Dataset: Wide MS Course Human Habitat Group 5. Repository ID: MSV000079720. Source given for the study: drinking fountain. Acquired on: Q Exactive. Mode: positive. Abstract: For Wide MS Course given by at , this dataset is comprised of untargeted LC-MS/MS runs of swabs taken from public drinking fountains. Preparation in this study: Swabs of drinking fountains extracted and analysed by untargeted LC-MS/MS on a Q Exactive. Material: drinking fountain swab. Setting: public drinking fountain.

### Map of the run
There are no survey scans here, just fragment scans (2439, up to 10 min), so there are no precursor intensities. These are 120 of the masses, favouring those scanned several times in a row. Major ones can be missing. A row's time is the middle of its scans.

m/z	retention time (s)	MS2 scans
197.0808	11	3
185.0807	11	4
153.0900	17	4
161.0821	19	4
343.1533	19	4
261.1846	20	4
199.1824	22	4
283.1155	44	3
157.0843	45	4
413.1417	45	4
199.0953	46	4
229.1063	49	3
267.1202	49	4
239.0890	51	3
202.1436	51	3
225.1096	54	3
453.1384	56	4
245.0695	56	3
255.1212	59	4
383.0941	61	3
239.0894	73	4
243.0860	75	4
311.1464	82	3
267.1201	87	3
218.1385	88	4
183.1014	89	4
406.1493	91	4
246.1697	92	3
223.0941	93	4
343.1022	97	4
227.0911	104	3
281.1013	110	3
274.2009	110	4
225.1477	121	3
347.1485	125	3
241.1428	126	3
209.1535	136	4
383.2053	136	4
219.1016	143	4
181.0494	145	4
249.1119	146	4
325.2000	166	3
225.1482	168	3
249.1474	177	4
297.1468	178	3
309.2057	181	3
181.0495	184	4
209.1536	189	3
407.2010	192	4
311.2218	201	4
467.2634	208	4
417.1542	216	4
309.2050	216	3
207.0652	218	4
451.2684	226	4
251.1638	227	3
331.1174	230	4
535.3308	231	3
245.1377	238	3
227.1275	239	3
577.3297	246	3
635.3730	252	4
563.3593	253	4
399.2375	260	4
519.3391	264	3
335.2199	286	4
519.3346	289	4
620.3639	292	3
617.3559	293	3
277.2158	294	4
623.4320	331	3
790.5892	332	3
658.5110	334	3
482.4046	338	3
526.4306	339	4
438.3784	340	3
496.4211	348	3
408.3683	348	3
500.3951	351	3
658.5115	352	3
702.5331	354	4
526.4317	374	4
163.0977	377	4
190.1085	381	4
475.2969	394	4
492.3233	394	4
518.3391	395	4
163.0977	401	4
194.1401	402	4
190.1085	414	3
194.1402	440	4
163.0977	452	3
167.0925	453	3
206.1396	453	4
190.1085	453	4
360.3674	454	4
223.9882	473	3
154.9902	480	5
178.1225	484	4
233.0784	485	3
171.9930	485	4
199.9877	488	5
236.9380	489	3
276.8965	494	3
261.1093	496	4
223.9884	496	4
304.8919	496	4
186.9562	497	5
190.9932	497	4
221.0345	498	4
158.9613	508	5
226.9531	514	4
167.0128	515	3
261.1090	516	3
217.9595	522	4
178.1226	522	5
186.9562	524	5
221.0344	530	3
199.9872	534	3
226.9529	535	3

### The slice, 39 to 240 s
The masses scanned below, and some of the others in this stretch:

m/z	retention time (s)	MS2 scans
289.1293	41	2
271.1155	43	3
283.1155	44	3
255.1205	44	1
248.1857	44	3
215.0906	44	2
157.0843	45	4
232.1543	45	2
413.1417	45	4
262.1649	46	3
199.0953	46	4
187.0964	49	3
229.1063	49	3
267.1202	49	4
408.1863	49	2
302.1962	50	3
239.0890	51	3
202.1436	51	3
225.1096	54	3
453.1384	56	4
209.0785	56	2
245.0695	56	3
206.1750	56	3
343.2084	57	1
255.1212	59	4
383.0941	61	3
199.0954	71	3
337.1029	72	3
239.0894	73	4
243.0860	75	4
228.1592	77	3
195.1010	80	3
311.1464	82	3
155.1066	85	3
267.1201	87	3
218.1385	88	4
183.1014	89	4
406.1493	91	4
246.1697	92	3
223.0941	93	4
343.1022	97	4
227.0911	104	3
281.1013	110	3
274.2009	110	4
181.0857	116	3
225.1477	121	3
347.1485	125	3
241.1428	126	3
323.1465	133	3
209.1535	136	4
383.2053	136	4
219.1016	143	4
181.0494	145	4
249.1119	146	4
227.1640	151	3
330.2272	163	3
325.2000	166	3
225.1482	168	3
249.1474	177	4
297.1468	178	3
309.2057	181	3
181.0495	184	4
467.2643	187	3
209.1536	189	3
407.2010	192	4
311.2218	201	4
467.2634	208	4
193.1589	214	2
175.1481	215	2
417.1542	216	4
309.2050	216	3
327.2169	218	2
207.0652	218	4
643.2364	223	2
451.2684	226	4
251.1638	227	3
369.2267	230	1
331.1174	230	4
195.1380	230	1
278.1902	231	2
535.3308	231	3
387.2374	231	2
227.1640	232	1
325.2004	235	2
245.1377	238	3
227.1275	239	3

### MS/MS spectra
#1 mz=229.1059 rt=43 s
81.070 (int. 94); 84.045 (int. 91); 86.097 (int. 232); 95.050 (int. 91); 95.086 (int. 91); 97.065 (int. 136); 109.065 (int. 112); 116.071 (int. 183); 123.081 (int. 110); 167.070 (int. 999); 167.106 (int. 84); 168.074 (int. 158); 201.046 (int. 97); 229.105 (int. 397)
Fragments with one fitting formula: 109.065 C7H9O+, 97.065 C6H9O+, 95.086 C7H11+, 95.050 C6H7O+, 86.097 C5H12N+, 84.045 C4H6NO+, 81.070 C6H9+. Commonly read as 86.097 (leucine or isoleucine immonium), though other structures fit. No confident formula. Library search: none.

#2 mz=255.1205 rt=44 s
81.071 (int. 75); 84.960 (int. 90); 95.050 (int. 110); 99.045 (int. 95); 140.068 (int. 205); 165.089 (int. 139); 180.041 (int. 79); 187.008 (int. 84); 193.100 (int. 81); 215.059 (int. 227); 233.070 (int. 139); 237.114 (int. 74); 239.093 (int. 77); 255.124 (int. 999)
Fragments with one fitting formula: 99.045 C5H7O2+. No confident formula. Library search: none.

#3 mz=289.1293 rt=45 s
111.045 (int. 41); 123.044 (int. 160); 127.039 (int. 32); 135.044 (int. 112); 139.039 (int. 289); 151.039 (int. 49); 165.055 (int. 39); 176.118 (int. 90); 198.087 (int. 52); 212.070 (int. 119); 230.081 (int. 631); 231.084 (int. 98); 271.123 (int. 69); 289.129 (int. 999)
Likely formula C14H16N4O3 ([M+H]+, ion C14H17N4O3+). Estimated probability 0.77.
Peaks:
  289.129 C14H17N4O3+ (precursor)
  230.081 C13H12NO3+
  212.070 C13H10NO2+
  198.087 C8H12N3O3+
  176.118 C10H14N3+
  165.055 C9H9O3+
  151.039 C8H7O3+
  139.039 C7H7O3+
  135.044 C8H7O2+
  127.039 C6H7O3+
  123.044 C7H7O2+
  111.045 C6H7O2+

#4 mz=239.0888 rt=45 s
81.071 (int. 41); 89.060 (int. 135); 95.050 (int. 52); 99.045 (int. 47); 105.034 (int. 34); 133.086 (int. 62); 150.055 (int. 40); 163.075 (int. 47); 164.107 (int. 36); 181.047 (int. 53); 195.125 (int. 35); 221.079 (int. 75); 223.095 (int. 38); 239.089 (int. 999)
Likely formula C10H16O5 ([M+Na]+, ion C10H16NaO5+). This scan alone may not settle the call. Estimated probability 0.81.
Peaks:
  239.089 C10H16NaO5+ (precursor)
  221.079 C10H14NaO4+
  181.047 C7H10NaO4+
  163.075 C10H11O2+
  105.034 C7H5O+
  99.045 C5H7O2+
  95.050 C6H7O+
  89.060 C4H9O2+
  81.071 C6H9+

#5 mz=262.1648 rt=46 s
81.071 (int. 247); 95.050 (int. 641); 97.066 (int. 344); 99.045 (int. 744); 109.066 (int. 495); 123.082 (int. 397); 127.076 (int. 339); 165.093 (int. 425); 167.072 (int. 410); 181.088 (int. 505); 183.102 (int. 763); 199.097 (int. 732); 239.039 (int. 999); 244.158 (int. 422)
Best ion formula, uncertain: C12H24NO5+.

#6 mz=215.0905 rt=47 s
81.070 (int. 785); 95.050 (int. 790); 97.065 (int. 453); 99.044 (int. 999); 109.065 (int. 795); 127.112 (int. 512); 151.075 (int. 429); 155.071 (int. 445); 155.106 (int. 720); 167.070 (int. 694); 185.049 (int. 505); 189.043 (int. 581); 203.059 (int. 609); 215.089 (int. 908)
Losses from the precursor: C2H4O2 to 155.071, CH2O2 + H2O to 151.075. Candidate ion formulas, none certain: C10H15O5+ 0.81. Top candidate: [M+H]+ of C10H14O5. Under C10H15O5+: assigned ions: 167.070 C9H11O3+, 155.071 C8H11O3+, 151.075 C9H11O2+, 127.112 C8H15O+, 109.065 C7H9O+, 99.044 C5H7O2+, 97.065 C6H9O+, 95.050 C6H7O+, 81.070 C6H9+. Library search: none.

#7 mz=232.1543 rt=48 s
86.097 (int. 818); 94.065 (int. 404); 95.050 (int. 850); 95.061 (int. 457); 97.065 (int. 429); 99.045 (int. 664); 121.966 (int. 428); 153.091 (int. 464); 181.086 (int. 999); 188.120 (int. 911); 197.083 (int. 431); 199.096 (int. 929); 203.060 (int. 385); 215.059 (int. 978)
Best ion formula, uncertain: C11H22NO4+. Much of the strong signal is not assigned to this ion.

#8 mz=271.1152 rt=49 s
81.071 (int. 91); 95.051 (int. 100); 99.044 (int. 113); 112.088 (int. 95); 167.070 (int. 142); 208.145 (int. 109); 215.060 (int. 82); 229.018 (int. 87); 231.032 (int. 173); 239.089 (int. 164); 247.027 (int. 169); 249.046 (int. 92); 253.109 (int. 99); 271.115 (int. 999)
Losses from the precursor: CH4O to 239.089. Fragments with one fitting formula: 99.044 C5H7O2+. No confident formula. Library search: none.

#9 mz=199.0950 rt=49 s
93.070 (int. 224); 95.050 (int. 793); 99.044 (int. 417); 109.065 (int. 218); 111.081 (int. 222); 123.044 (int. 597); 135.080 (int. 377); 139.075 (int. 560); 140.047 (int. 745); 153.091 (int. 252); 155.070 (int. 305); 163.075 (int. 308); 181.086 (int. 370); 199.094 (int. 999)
Losses from the precursor: H2O to 181.086, 2 H2O to 163.075. Fragments with one fitting formula: 123.044 C7H7O2+, 111.081 C7H11O+, 109.065 C7H9O+, 99.044 C5H7O2+, 95.050 C6H7O+, 93.070 C7H9+. No confident formula. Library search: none.

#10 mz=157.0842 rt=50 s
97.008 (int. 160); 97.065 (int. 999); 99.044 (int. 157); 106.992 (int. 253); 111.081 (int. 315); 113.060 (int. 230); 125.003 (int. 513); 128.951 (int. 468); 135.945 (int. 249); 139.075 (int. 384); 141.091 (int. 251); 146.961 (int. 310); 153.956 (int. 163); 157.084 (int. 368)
Best ion formula, uncertain: C6H14NaO3+. This spectrum alone may not be enough to confirm it. Much of the strong signal is not assigned to this ion.

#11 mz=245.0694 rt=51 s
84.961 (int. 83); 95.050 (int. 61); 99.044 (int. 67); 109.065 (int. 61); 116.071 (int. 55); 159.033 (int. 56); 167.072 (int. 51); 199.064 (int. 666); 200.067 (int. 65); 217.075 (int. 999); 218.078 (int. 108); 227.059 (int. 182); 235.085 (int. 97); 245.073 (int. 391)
Likely metal adduct ion. This scan alone may not settle the call. Estimated probability 0.83.

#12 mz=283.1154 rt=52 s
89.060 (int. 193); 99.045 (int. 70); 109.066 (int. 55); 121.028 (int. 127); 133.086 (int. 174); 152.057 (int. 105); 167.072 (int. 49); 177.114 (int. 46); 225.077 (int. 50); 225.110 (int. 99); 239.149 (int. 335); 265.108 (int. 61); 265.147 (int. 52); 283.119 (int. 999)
Fragments with one fitting formula: 99.045 C5H7O2+, 89.060 C4H9O2+. Commonly read as 89.060 (polyethylene glycol unit), though other structures fit. No confident formula. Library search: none.

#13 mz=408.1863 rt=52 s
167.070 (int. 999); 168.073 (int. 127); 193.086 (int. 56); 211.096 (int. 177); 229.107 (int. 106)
[M+NH4]+ of C17H26O10; a weak lead is COc1cc(CC(O)CO)cc(OC)c1OC1OC(CO)C(O)C(O)C1O or something close to it. Estimated probability 0.53.
Peaks:
  229.107 C11H17O5+
  211.096 C11H15O4+
  193.086 C11H13O3+
  167.070 C9H11O3+

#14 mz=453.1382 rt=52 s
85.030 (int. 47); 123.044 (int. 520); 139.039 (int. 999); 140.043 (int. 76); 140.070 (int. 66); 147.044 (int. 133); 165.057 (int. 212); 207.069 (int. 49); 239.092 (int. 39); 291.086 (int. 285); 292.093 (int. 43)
[M+H]+ of C21H24O11; a weak lead is Catechin 7-O-glucopyranoside, OCC1OC(Oc2cc(O)c3c(c2)OC(c2ccc(O)c(O)c2)C(O)C3)C(O)C(O)C1O or something close to it. Estimated probability 0.50.
Peaks:
  291.086 C15H15O6+
  147.044 C9H7O2+
  139.039 C7H7O3+
  123.044 C7H7O2+

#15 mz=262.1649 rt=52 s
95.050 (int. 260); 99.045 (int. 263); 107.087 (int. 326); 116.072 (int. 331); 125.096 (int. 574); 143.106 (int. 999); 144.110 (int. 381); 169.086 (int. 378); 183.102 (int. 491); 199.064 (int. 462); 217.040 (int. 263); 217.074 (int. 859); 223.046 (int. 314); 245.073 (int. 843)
Best ion formula, uncertain: C12H24NO5+. This scan alone may not settle the call.

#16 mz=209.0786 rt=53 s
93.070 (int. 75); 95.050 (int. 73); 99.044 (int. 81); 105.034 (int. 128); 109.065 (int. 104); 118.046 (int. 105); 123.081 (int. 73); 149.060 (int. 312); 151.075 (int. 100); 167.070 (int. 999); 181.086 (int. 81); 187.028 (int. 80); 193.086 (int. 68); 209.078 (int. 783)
Likely formula C9H14O4 ([M+Na]+, ion C9H14NaO4+). This ion alone may not settle the call. Estimated probability 0.89.
Peaks:
  209.078 C9H14NaO4+ (precursor)
  167.070 C9H11O3+
  151.075 C9H11O2+
  149.060 C9H9O2+
  109.065 C7H9O+
  105.034 C7H5O+
  99.044 C5H7O2+
  95.050 C6H7O+
  93.070 C7H9+

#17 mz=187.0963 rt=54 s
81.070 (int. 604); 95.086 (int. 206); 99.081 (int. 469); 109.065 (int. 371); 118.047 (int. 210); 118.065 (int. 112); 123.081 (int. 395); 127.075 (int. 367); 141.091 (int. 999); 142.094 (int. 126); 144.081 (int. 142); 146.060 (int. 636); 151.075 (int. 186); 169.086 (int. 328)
Likely formula C9H14O4 ([M+H]+, ion C9H15O4+). Estimated probability 0.82.
Peaks:
  169.086 C9H13O3+
  151.075 C9H11O2+
  141.091 C8H13O2+
  127.075 C7H11O2+
  109.065 C7H9O+
  99.081 C6H11O+
  95.086 C7H11+
  81.070 C6H9+

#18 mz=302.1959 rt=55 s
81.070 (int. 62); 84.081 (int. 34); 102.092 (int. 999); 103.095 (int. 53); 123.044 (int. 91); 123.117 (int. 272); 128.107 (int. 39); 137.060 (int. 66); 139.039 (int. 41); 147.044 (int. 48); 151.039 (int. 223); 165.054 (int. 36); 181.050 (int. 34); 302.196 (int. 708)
[M+H]+ of C15H27NO5, probably CC1(C)CC(OC(=O)CCC(=O)O)CC(C)(C)N1CCO. Estimated probability 0.71.
Peaks:
  302.196 C15H28NO5+ (precursor)
  151.039 C8H7O3+
  147.044 C9H7O2+
  139.039 C7H7O3+
  137.060 C8H9O2+
  123.117 C9H15+
  123.044 C7H7O2+
  102.092 C5H12NO+
  81.070 C6H9+
Possible structures for C15H27NO5 [M+H]+ (probability):
  CC1(C)CC(OC(=O)CCC(=O)O)CC(C)(C)N1CCO: 0.71
  none of these: 0.29

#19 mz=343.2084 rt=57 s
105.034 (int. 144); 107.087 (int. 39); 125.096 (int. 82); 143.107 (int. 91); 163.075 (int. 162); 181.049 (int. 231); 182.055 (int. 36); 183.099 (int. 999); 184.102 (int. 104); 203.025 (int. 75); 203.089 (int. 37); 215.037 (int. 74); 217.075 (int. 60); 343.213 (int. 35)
Best ion formula, uncertain: C16H32NaO6+. Estimated probability 0.85.
Peaks:
  343.213 C16H32NaO6+ (precursor)
  183.099 C8H16NaO3+
  163.075 C10H11O2+
  143.107 C8H15O2+
  105.034 C7H5O+

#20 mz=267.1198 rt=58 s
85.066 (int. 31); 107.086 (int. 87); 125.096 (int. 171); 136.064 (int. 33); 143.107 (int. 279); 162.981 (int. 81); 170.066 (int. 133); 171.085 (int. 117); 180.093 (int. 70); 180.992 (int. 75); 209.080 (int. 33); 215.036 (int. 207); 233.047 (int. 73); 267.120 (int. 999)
Best ion formula, uncertain: C12H20NaO5+. This scan alone may not settle the call.

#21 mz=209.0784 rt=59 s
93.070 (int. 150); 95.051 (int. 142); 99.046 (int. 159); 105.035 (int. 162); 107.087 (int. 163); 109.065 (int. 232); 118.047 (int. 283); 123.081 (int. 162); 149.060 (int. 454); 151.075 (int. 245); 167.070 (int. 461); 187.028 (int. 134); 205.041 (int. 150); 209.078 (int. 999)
Ion formula C9H14NaO4+; adduct and structure open. This ion alone may not settle the call.

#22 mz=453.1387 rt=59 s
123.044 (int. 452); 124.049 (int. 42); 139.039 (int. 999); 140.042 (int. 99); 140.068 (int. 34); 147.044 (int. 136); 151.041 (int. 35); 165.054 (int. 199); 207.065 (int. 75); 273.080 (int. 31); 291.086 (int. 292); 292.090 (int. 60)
[M+H]+ of C21H24O11; a weak lead is Catechin 7-O-glucopyranoside, OCC1OC(Oc2cc(O)c3c(c2)OC(c2ccc(O)c(O)c2)C(O)C3)C(O)C(O)C1O or something close to it. Estimated probability 0.50.
Peaks:
  291.086 C15H15O6+
  207.065 C11H11O4+
  165.054 C9H9O3+
  147.044 C9H7O2+
  139.039 C7H7O3+
  123.044 C7H7O2+

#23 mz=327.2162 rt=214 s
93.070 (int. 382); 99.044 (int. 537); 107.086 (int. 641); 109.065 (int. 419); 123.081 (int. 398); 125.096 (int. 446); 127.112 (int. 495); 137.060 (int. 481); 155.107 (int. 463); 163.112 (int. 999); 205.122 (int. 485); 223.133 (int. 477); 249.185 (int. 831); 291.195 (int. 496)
Ion formula C18H31O5+; adduct and structure open. This ion alone may not settle the call. Estimated probability 0.97.
Peaks:
  291.195 C18H27O3+
  249.185 C16H25O2+
  223.133 C13H19O3+
  163.112 C11H15O+
  155.107 C9H15O2+
  137.060 C8H9O2+
  127.112 C8H15O+
  109.065 C7H9O+
  107.086 C8H11+
  99.044 C5H7O2+
  93.070 C7H9+

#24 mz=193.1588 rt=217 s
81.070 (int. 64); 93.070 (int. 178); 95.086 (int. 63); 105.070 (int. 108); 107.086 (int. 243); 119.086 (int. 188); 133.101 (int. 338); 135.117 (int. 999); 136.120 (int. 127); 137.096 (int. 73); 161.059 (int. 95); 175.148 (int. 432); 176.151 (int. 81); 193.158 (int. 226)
Likely formula C13H20O ([M+H]+, ion C13H21O+). Estimated probability 0.80.
Peaks:
  193.158 C13H21O+ (precursor)
  175.148 C13H19+
  137.096 C9H13O+
  135.117 C10H15+
  119.086 C9H11+
  107.086 C8H11+
  105.070 C8H9+
  95.086 C7H11+
  93.070 C7H9+
  81.070 C6H9+
Possible structures for C13H20O [M+H]+ (probability):
  Ionone, CC(=O)C=CC1C(C)=CCCC1(C)C: 0.07
  1-(3-methyl-6-prop-1-en-2-ylcyclohex-2-en-1-yl)propan-2-one, C=C(C)C1CCC(C)=CC1CC(C)=O: 0.05
  pseudoionone, CC(=O)C=CC=C(C)CCC=C(C)C: 0.04
  none of these: 0.84

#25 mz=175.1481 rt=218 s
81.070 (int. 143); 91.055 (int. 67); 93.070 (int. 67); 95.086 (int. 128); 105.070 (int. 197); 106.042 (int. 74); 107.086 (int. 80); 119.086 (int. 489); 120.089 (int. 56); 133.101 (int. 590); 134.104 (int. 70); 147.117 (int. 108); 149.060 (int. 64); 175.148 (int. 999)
Elutes with scan 24, and together they fit one molecule, C13H20O, as [M+H]+ there and [M+H-H2O]+ here. That would make the ion C13H19+.
Peaks:
  175.148 C13H19+ (precursor)
  147.117 C11H15+
  119.086 C9H11+
  107.086 C8H11+
  105.070 C8H9+
  95.086 C7H11+
  93.070 C7H9+
  91.055 C7H7+
  81.070 C6H9+
Possible structures for C13H20O [M+H-H2O]+ (probability):
  2,5,5-trimethyl-1,3,6,7-tetrahydronaphthalen-2-ol, CC1(O)CC=C2C(=CCCC2(C)C)C1: 0.12
  CC1=CC2=CC(O)CC(C)(C)C2CC1 (in silico): 0.03
  none of these: 0.85

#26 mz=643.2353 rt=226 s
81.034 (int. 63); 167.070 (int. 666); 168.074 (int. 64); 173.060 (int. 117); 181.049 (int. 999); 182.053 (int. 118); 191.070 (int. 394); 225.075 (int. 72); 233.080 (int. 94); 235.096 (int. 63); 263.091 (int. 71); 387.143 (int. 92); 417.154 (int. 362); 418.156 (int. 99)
Likely formula C33H38O13 ([M+H]+, ion C33H39O13+). Estimated probability 0.90. Class: Furanoid lignans.
Peaks:
  417.154 C22H25O8+
  387.143 C21H23O7+
  263.091 C14H15O5+
  235.096 C13H15O4+
  233.080 C13H13O4+
  225.075 C11H13O5+
  191.070 C11H11O3+
  181.049 C9H9O4+
  173.060 C11H9O2+
  167.070 C9H11O3+
  81.034 C5H5O+

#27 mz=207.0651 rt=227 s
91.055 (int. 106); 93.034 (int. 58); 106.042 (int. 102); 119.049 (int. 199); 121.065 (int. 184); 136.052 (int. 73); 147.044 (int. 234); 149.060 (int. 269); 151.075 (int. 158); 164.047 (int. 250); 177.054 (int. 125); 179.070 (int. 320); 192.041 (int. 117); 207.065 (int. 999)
Ion formula C11H11O4+; adduct and structure open. Estimated probability 1.00.
Peaks:
  207.065 C11H11O4+ (precursor)
  192.041 C10H8O4+•
  179.070 C10H11O3+
  177.054 C10H9O3+
  164.047 C9H8O3+•
  151.075 C9H11O2+
  149.060 C9H9O2+
  147.044 C9H7O2+
  136.052 C8H8O2+•
  121.065 C8H9O+
  119.049 C8H7O+
  106.042 C7H6O+•
  93.034 C6H5O+
  91.055 C7H7+

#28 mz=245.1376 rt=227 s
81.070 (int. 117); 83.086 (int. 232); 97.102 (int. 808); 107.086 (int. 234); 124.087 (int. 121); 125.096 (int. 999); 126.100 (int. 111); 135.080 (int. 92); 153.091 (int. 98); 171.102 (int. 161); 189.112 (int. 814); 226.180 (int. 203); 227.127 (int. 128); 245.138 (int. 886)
Ion formula C12H21O5+; adduct and structure open. Estimated probability 0.99.
Peaks:
  245.138 C12H21O5+ (precursor)
  227.127 C12H19O4+
  189.112 C9H17O4+
  171.102 C9H15O3+
  107.086 C8H11+
  97.102 C7H13+
  83.086 C6H11+
  81.070 C6H9+

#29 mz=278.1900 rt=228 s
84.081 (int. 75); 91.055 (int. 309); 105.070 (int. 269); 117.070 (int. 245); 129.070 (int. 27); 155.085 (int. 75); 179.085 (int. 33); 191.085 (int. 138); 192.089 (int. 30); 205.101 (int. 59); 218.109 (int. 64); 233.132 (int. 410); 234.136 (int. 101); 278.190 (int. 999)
[M+H]+ of Amitriptyline (C20H23N); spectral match. CN(C)CCC=C1c2ccccc2CCc2ccccc21.
Peaks:
  278.190 C20H24N+ (precursor)
  233.132 C18H17+
  218.109 C17H14+•
  205.101 C16H13+ from *C=C1c2ccccc2CCc2ccccc21
  191.085 C15H11+
  179.085 C14H11+
  155.085 C12H11+
  129.070 C10H9+
  117.070 C9H9+
  105.070 C8H9+
  91.055 C7H7+ benzyl/tropylium
  84.081 C5H10N+

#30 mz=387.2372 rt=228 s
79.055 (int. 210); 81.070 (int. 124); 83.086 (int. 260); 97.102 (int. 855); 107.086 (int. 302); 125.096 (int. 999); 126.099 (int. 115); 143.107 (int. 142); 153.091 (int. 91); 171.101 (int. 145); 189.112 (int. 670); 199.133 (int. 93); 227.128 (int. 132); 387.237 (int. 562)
Ion formula C20H35O7+; adduct and structure open. Estimated probability 0.97.
Peaks:
  387.237 C20H35O7+ (precursor)
  227.128 C12H19O4+
  199.133 C11H19O3+
  189.112 C9H17O4+
  171.101 C9H15O3+
  143.107 C8H15O2+
  107.086 C8H11+
  97.102 C7H13+
  83.086 C6H11+
  81.070 C6H9+
  79.055 C6H7+

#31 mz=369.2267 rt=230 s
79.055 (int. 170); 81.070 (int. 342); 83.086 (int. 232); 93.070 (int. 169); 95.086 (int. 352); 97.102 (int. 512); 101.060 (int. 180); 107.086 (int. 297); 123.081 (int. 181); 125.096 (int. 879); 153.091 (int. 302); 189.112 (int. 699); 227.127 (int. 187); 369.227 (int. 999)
Ion formula C20H33O6+; adduct and structure open. Estimated probability 1.00.
Peaks:
  369.227 C20H33O6+ (precursor)
  227.127 C12H19O4+
  189.112 C9H17O4+
  107.086 C8H11+
  101.060 C5H9O2+
  97.102 C7H13+
  95.086 C7H11+
  93.070 C7H9+
  83.086 C6H11+
  81.070 C6H9+
  79.055 C6H7+

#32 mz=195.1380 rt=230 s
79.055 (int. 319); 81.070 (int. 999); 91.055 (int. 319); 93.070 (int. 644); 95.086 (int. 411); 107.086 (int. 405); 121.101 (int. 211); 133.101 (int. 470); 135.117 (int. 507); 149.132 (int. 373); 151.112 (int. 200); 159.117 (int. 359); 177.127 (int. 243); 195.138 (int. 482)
Ion formula C12H19O2+; adduct and structure open. Estimated probability 1.00.
Peaks:
  195.138 C12H19O2+ (precursor)
  177.127 C12H17O+
  159.117 C12H15+
  151.112 C10H15O+
  149.132 C11H17+
  135.117 C10H15+
  107.086 C8H11+
  95.086 C7H11+
  93.070 C7H9+
  91.055 C7H7+
  81.070 C6H9+
  79.055 C6H7+

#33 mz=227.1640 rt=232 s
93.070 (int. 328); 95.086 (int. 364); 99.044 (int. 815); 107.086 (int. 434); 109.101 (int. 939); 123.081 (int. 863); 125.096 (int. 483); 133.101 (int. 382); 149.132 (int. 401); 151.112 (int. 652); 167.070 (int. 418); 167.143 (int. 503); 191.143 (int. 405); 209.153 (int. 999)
Ion formula C13H23O3+; adduct and structure open. Estimated probability 1.00.
Peaks:
  209.153 C13H21O2+
  191.143 C13H19O+
  167.143 C11H19O+
  151.112 C10H15O+
  149.132 C11H17+
  109.101 C8H13+
  107.086 C8H11+
  99.044 C5H7O2+
  95.086 C7H11+
  93.070 C7H9+

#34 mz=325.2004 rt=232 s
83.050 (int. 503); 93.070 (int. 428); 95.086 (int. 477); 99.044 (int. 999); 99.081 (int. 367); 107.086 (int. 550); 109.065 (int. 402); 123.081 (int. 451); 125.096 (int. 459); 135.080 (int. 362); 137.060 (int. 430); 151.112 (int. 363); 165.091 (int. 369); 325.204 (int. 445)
Likely formula C18H28O5 ([M+H]+, ion C18H29O5+). Estimated probability 0.88.
Peaks:
  325.204 C18H29O5+ (precursor)
  165.091 C10H13O2+
  151.112 C10H15O+
  137.060 C8H9O2+
  109.065 C7H9O+
  107.086 C8H11+
  99.081 C6H11O+
  99.044 C5H7O2+
  95.086 C7H11+
  93.070 C7H9+
  83.050 C5H7O+
Possible structures for C18H28O5 [M+H]+ (probability):
  Hymeglusin, CC(=CC(=O)O)C=C(C)CC(C)CCCCC1OC(=O)C1CO: 0.09
  CC12CC3OCCCC3OC1CC1OC3CCCOC3CC1O2: 0.05
  none of these: 0.86

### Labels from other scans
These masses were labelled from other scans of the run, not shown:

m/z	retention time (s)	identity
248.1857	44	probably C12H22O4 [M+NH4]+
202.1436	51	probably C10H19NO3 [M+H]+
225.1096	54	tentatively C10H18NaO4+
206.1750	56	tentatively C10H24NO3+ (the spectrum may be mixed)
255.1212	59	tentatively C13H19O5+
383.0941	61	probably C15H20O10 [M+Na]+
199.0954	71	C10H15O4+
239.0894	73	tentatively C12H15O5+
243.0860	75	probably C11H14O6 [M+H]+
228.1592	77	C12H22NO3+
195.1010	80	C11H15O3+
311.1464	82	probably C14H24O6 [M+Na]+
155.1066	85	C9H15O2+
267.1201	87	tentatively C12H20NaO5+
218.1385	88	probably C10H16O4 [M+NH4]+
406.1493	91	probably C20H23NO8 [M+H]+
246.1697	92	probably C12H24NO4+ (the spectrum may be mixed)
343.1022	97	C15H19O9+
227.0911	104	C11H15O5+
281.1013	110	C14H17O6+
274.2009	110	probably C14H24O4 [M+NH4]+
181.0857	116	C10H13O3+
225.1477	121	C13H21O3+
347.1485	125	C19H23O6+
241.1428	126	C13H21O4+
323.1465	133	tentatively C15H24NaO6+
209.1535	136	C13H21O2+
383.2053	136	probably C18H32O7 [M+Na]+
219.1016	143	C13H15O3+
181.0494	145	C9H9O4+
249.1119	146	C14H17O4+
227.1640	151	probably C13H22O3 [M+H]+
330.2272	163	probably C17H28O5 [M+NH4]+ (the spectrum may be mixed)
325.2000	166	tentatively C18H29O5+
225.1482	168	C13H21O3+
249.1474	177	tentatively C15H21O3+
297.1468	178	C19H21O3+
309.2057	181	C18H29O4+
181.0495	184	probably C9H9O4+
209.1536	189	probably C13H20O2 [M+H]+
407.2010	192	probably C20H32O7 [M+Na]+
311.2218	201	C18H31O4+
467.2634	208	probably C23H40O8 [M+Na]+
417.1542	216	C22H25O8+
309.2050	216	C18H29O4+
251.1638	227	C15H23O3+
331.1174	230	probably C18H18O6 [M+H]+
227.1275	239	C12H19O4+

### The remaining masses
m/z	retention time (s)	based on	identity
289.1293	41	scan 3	probably C14H16N4O3 [M+H]+
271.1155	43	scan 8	unknown
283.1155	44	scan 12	unknown
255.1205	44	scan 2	unknown
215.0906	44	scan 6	unknown
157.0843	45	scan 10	tentatively C6H14NaO3+ (the spectrum may be mixed)
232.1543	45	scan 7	tentatively C11H22NO4+ (the spectrum may be mixed)
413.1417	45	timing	probably [M+Na]+ of the molecule that gives 408.1863 (tentatively COc1cc(CC(O)CO)cc(OC)c1OC1OC(CO)C(O)C(O)C1O or an isomer)
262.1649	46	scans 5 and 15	tentatively C12H24NO5+
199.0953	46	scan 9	unknown
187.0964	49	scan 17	probably C9H14O4 [M+H]+
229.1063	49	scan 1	unknown
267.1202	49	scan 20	tentatively C12H20NaO5+
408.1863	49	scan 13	tentatively COc1cc(CC(O)CO)cc(OC)c1OC1OC(CO)C(O)C(O)C1O or an isomer, C17H26O10 [M+NH4]+
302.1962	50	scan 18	likely CC1(C)CC(OC(=O)CCC(=O)O)CC(C)(C)N1CCO, C15H27NO5 [M+H]+, usually a lab contaminant
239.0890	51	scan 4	probably C10H16O5 [M+Na]+
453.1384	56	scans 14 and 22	tentatively Catechin 7-O-glucopyranoside or an isomer, C21H24O11 [M+H]+
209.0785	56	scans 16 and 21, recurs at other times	probably C9H14O4 [M+Na]+ (perhaps background, or a peak's tail)
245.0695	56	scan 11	probably a metal adduct ion
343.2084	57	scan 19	tentatively C16H32NaO6+
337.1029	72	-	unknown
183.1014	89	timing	probably [M+H-H2O]+ of the molecule that gives 218.1385 (C10H16O4)
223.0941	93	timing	probably [M+Na]+ of the molecule that gives 218.1385 (C10H16O4)
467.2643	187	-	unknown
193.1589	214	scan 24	probably C13H20O [M+H]+
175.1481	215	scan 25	C13H19+
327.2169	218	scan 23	probably C18H31O5+
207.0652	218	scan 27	C11H11O4+
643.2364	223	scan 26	probably C33H38O13 [M+H]+
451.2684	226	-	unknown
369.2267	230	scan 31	C20H33O6+
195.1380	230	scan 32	C12H19O2+
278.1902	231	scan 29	putatively Amitriptyline, C20H23N [M+H]+
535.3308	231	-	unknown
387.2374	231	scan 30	C20H35O7+
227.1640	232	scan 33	C13H23O3+
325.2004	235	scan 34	probably C18H28O5 [M+H]+
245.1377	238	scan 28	C12H21O5+

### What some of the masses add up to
- At 49 s, 2 masses probably come from one molecule, tentatively COc1cc(CC(O)CO)cc(OC)c1OC1OC(CO)C(O)C(O)C1O or an isomer (C17H26O10): 408.1863 [M+NH4]+ and 413.1417 [M+Na]+.
- At 88 s, 3 masses probably come from one molecule, C10H16O4: 218.1385 [M+NH4]+, 223.0941 [M+Na]+ and 183.1014 [M+H-H2O]+.